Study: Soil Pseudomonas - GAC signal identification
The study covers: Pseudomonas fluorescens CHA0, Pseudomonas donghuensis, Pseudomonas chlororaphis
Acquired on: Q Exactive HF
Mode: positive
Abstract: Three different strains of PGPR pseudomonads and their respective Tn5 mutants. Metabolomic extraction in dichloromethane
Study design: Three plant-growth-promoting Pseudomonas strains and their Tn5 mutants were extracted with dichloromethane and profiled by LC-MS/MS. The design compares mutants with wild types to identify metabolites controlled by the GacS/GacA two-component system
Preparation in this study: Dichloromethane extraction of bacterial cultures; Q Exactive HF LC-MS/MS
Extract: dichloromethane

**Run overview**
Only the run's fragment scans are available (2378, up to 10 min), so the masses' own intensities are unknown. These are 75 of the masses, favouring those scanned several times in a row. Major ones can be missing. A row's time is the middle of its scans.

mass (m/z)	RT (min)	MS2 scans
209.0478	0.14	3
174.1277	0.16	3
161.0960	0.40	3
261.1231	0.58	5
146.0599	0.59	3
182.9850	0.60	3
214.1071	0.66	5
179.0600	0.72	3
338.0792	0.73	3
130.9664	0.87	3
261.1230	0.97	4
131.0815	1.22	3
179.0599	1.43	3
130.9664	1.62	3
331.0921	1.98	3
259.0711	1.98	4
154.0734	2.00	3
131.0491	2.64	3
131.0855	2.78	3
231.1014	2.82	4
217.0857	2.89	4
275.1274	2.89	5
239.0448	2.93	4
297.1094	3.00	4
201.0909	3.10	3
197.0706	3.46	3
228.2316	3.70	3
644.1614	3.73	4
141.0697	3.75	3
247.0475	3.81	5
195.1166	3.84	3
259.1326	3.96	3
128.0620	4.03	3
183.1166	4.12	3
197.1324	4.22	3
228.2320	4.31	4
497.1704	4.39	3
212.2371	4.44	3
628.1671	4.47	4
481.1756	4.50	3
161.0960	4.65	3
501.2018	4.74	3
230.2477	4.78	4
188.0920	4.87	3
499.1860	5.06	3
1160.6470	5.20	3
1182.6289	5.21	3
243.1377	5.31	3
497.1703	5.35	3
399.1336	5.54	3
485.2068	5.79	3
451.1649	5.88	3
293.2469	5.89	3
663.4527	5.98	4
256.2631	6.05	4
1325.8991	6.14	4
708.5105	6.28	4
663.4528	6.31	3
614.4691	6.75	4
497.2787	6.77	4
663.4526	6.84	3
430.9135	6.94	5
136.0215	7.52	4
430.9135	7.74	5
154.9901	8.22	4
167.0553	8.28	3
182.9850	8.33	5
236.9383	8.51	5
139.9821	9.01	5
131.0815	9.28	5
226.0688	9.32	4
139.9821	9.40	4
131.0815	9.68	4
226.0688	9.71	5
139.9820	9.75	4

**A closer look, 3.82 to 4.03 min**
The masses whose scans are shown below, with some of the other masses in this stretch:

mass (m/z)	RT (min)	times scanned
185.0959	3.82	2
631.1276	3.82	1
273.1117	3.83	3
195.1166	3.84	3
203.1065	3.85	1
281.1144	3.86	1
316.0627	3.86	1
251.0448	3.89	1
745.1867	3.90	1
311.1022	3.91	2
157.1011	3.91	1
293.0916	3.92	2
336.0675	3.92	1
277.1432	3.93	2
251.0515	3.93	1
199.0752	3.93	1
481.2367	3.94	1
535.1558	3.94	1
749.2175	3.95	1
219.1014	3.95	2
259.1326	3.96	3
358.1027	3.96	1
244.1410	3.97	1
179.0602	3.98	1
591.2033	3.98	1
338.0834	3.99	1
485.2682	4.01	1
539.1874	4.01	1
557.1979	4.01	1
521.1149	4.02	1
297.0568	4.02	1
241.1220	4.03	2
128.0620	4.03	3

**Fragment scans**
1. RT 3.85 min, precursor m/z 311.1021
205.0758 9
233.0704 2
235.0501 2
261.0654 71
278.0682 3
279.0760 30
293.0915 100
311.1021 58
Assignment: Likely formula C17H14N2O4 ([M+H]+, ion C17H15N2O4+).
Possible structures for C17H14N2O4 [M+H]+ (probability):
  COC(=O)C(C)c1cccc2nc3c(C(=O)O)cccc3nc12 (in silico): 0.14
  COc1cc(C=Cc2nc3c(C(=O)O)cccc3[nH]2)ccc1O: 0.10
  something else: 0.76
Assigned peaks:
  311.1021: C17H15N2O4+ (precursor)
  293.0915: C17H13N2O3+ loss of H2O
  279.0760: C16H11N2O3+ loss of CH4O
  261.0654: C16H9N2O2+
  205.0758: C14H9N2+

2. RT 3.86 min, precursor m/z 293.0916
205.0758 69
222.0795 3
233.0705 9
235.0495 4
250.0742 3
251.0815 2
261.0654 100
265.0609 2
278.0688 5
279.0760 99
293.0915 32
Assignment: Appears at about the same time as scan 1, and together they fit one molecule, C17H14N2O4, as [M+H]+ there and [M+H-H2O]+ here. So this ion is probably C17H13N2O3+.
Assigned peaks:
  293.0915: C17H13N2O3+ (precursor)
  279.0760: C16H11N2O3+ loss of CH2
  261.0654: C16H9N2O2+ loss of CH4O
  233.0705: C15H9N2O+ loss of C2H4O2
  205.0758: C14H9N2+ loss of C3H4O3

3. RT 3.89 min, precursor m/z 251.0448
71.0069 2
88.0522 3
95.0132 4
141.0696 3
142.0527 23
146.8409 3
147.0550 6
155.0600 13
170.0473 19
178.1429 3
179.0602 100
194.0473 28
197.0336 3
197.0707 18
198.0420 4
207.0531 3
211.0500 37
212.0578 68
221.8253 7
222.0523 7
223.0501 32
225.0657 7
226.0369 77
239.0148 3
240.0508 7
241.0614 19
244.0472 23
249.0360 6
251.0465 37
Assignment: [M+H-H2O]+ of C14H8N2O4; best candidate, uncertain: Phenazine-1,6-dicarboxylic acid, O=C(O)c1cccc2nc3c(C(=O)O)cccc3nc12.
Possible structures for C14H8N2O4 [M+H-H2O]+ (probability):
  Phenazine-1,6-dicarboxylic acid, O=C(O)c1cccc2nc3c(C(=O)O)cccc3nc12: 0.52
  something else: 0.48
Assigned peaks:
  251.0465: C14H7N2O3+ (precursor)
  223.0501: C13H7N2O2+ loss of CO
  179.0602: C12H7N2+ loss of C2O3

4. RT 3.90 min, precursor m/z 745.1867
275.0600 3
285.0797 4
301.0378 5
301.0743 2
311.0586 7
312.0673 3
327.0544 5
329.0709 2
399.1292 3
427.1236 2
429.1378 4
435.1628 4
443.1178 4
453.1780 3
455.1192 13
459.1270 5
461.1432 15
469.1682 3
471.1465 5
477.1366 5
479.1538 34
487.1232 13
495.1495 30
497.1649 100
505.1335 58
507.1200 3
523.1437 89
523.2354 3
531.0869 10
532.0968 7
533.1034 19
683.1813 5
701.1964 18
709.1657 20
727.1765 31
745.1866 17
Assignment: Precursor loses H2O to 727.1765, 2 H2O to 709.1657. No confident formula. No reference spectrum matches.

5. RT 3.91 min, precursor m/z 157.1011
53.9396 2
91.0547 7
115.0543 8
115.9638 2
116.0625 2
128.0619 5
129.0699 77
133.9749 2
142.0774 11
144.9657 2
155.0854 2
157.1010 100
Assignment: The ion is C12H13+.
Assigned peaks:
  157.1010: C12H13+ (precursor)
  142.0774: C11H10+•
  129.0699: C10H9+ loss of C2H4
  115.0543: C9H7+ loss of C3H6
  91.0547: C7H7+ loss of C5H6

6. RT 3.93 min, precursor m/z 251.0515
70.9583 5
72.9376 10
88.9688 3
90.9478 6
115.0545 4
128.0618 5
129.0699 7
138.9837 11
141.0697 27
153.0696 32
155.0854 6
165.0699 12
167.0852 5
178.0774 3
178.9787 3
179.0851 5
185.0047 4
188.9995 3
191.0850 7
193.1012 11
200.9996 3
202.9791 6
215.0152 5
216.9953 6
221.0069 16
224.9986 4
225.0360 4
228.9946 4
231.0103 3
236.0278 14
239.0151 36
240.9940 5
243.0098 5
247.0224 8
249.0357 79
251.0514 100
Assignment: No confident formula. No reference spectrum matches.

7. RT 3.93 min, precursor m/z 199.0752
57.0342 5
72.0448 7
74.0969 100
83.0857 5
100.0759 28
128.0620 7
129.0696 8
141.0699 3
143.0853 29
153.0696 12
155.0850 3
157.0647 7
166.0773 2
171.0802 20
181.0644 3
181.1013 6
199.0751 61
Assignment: Ion formula probably C13H11O2+.

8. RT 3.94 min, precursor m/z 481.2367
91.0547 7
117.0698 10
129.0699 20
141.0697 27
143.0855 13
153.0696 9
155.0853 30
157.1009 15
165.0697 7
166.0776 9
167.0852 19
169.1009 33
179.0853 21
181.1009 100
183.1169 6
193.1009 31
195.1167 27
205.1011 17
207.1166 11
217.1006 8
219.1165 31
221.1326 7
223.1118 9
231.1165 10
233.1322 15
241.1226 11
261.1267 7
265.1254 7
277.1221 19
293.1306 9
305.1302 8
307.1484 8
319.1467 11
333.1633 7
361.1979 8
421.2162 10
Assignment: Precursor loses C2H4O2 to 421.2162. Formula candidates: C32H33O4+ 0.70; C24H37N2O6S+ 0.27. Under C32H33O4+: peaks explained: 421.2162 C30H29O2+, 333.1633 C26H21+, 307.1484 C24H19+, 277.1221 C19H17O2+, 261.1267 C19H17O+, 241.1226 C16H17O2+, 233.1322 C18H17+, 231.1165 C18H15+, 223.1118 C16H15O+, 221.1326 C17H17+, 219.1165 C17H15+, 217.1006 C17H13+, 207.1166 C16H15+, 205.1011 C16H13+, 195.1167 C15H15+, 193.1009 C15H13+, 183.1169 C14H15+, 181.1009 C14H13+, 179.0853 C14H11+, 169.1009 C13H13+, 167.0852 C13H11+, 165.0697 C13H9+, 157.1009 C12H13+, 155.0853 C12H11+, 153.0696 C12H9+, 143.0855 C11H11+, 141.0697 C11H9+, 129.0699 C10H9+, 117.0698 C9H9+, 91.0547 C7H7+. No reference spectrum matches.

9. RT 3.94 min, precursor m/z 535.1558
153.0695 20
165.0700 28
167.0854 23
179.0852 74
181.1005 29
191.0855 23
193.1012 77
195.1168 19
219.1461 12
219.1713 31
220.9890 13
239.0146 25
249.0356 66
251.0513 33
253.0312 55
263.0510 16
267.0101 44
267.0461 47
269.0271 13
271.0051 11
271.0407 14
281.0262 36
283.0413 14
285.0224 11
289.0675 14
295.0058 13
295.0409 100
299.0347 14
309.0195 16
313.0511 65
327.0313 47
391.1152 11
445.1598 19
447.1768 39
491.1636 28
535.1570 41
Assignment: Formula candidates: C24H27N2O12+ 0.27. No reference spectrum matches.

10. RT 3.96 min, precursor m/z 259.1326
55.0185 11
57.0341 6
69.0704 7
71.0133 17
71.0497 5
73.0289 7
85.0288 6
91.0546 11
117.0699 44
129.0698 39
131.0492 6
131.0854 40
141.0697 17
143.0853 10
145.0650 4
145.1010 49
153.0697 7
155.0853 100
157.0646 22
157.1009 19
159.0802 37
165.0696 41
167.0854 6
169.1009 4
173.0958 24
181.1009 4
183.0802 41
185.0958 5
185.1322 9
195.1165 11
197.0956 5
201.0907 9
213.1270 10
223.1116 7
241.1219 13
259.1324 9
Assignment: The ion is C16H19O3+.
Assigned peaks:
  259.1324: C16H19O3+ (precursor)
  241.1219: C16H17O2+ loss of H2O
  223.1116: C16H15O+ loss of 2 H2O
  213.1270: C15H17O+ loss of CH2O2
  201.0907: C13H13O2+ loss of C3H6O
  197.0956: C14H13O+ loss of C2H6O2
  195.1165: C15H15+ loss of CH2O2 + H2O
  185.1322: C14H17+ loss of C2H2O3
  185.0958: C13H13O+ loss of C3H6O2
  183.0802: C13H11O+ loss of C3H8O2
  181.1009: C14H13+ loss of C2H6O3
  173.0958: C12H13O+ loss of C4H6O2
  169.1009: C13H13+ loss of C3H6O3
  167.0854: C13H11+ loss of C3H8O3
  165.0696: C13H9+
  159.0802: C11H11O+
  157.1009: C12H13+
  157.0646: C11H9O+
  155.0853: C12H11+
  153.0697: C12H9+
  145.1010: C11H13+
  145.0650: C10H9O+
  143.0853: C11H11+
  141.0697: C11H9+
  131.0854: C10H11+
  131.0492: C9H7O+
  129.0698: C10H9+
  117.0699: C9H9+
  91.0546: C7H7+
  85.0288: C4H5O2+
  73.0289: C3H5O2+
  71.0497: C4H7O+
  71.0133: C3H3O2+
  69.0704: C5H9+
  57.0341: C3H5O+
  55.0185: C3H3O+

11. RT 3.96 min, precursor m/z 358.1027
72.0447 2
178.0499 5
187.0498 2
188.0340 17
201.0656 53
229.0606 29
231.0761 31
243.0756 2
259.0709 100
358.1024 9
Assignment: Ion formula probably C17H16N3O6+.
Assigned peaks:
  358.1024: C17H16N3O6+ (precursor)
  259.0709: C13H11N2O4+ loss of C4H5NO2
  231.0761: C12H11N2O3+
  229.0606: C12H9N2O3+
  201.0656: C11H9N2O2+
  188.0340: C10H6NO3+
  178.0499: C9H8NO3+

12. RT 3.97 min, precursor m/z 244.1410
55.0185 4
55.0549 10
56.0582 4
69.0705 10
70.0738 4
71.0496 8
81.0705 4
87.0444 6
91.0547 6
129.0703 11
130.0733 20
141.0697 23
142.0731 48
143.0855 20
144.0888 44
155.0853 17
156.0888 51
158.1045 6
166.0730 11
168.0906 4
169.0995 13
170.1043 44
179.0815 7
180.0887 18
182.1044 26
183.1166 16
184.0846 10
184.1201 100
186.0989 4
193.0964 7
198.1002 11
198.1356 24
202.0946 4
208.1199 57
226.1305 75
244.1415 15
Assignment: The ion is C16H19O2+. The selected precursor is its M+1 isotope peak.

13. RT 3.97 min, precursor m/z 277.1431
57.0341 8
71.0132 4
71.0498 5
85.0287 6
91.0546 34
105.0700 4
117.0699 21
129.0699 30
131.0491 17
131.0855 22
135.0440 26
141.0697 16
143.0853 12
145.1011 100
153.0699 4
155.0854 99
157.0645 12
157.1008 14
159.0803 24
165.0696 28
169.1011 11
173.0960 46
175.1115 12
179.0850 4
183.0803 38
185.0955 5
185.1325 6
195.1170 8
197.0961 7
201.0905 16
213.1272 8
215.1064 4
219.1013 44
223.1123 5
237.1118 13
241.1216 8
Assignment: The ion is C16H21O4+.
Assigned peaks:
  241.1216: C16H17O2+ loss of 2 H2O
  237.1118: C13H17O4+ loss of C3H4
  223.1123: C16H15O+ loss of 3 H2O
  219.1013: C13H15O3+ loss of C3H6O
  213.1272: C15H17O+ loss of CH2O2 + H2O
  201.0905: C13H13O2+ loss of C3H8O2
  197.0961: C14H13O+
  195.1170: C15H15+
  185.1325: C14H17+ loss of C2H4O4
  185.0955: C13H13O+ loss of C3H8O3
  183.0803: C13H11O+
  179.0850: C14H11+
  175.1115: C12H15O+
  173.0960: C12H13O+
  169.1011: C13H13+
  165.0696: C13H9+
  159.0803: C11H11O+
  157.1008: C12H13+
  157.0645: C11H9O+
  155.0854: C12H11+
  145.1011: C11H13+
  143.0853: C11H11+
  141.0697: C11H9+
  135.0440: C8H7O2+
  131.0855: C10H11+
  131.0491: C9H7O+
  129.0699: C10H9+
  117.0699: C9H9+
  105.0700: C8H9+
  91.0546: C7H7+
  85.0287: C4H5O2+
  71.0498: C4H7O+
  71.0132: C3H3O2+
  57.0341: C3H5O+

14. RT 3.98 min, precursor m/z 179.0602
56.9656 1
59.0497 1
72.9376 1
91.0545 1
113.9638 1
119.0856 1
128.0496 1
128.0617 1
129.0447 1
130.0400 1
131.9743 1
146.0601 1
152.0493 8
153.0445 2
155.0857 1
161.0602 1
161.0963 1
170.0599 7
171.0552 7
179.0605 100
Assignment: The ion is C12H7N2+. May be an in-source fragment.

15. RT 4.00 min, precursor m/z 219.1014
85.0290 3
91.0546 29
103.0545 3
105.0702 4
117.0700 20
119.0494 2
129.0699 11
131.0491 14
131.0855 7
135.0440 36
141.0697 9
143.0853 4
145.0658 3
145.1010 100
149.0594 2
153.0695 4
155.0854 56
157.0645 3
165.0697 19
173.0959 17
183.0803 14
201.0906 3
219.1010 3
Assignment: The ion is C13H15O3+.
Assigned peaks:
  219.1010: C13H15O3+ (precursor)
  183.0803: C13H11O+ loss of 2 H2O
  173.0959: C12H13O+ loss of CH2O2
  165.0697: C13H9+ loss of 3 H2O
  155.0854: C12H11+ loss of CH2O2 + H2O
  145.1010: C11H13+ loss of C2H2O3
  143.0853: C11H11+ loss of C2H4O3
  141.0697: C11H9+ loss of C2H6O3
  135.0440: C8H7O2+ loss of C5H8O
  131.0855: C10H11+ loss of C3H4O3
  131.0491: C9H7O+ loss of C4H8O2
  129.0699: C10H9+ loss of C3H6O3
  117.0700: C9H9+
  105.0702: C8H9+
  91.0546: C7H7+

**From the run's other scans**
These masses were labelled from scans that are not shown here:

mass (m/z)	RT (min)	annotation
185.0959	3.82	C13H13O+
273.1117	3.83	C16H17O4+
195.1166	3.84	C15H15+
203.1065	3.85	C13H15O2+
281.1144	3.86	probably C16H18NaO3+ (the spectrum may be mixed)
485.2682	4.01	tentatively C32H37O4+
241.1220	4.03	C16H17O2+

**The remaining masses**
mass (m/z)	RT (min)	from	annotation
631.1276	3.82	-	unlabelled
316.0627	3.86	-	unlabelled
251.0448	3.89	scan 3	tentatively Phenazine-1,6-dicarboxylic acid, C14H8N2O4 [M+H-H2O]+
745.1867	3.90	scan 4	unlabelled
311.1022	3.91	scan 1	probably C17H14N2O4 [M+H]+
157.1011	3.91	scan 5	C12H13+
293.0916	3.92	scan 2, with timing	probably [M+H-H2O]+ of the molecule that gives 311.1022 (C17H14N2O4)
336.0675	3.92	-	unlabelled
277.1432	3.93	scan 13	C16H21O4+
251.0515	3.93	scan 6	unlabelled
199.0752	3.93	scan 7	tentatively C13H11O2+
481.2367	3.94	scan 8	unlabelled
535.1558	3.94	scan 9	unlabelled
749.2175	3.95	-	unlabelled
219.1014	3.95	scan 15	C13H15O3+
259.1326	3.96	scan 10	C16H19O3+
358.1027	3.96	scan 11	tentatively C17H16N3O6+
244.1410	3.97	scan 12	perhaps an isotope peak of C16H19O2+
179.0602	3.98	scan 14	probably C12H7N2+
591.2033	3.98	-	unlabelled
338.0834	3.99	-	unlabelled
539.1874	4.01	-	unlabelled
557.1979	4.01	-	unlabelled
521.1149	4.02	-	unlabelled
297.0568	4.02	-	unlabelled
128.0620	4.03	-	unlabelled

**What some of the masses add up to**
- At 3.91 min, 2 masses probably come from one molecule, C17H14N2O4: 311.1022 [M+H]+ and 293.0916 [M+H-H2O]+.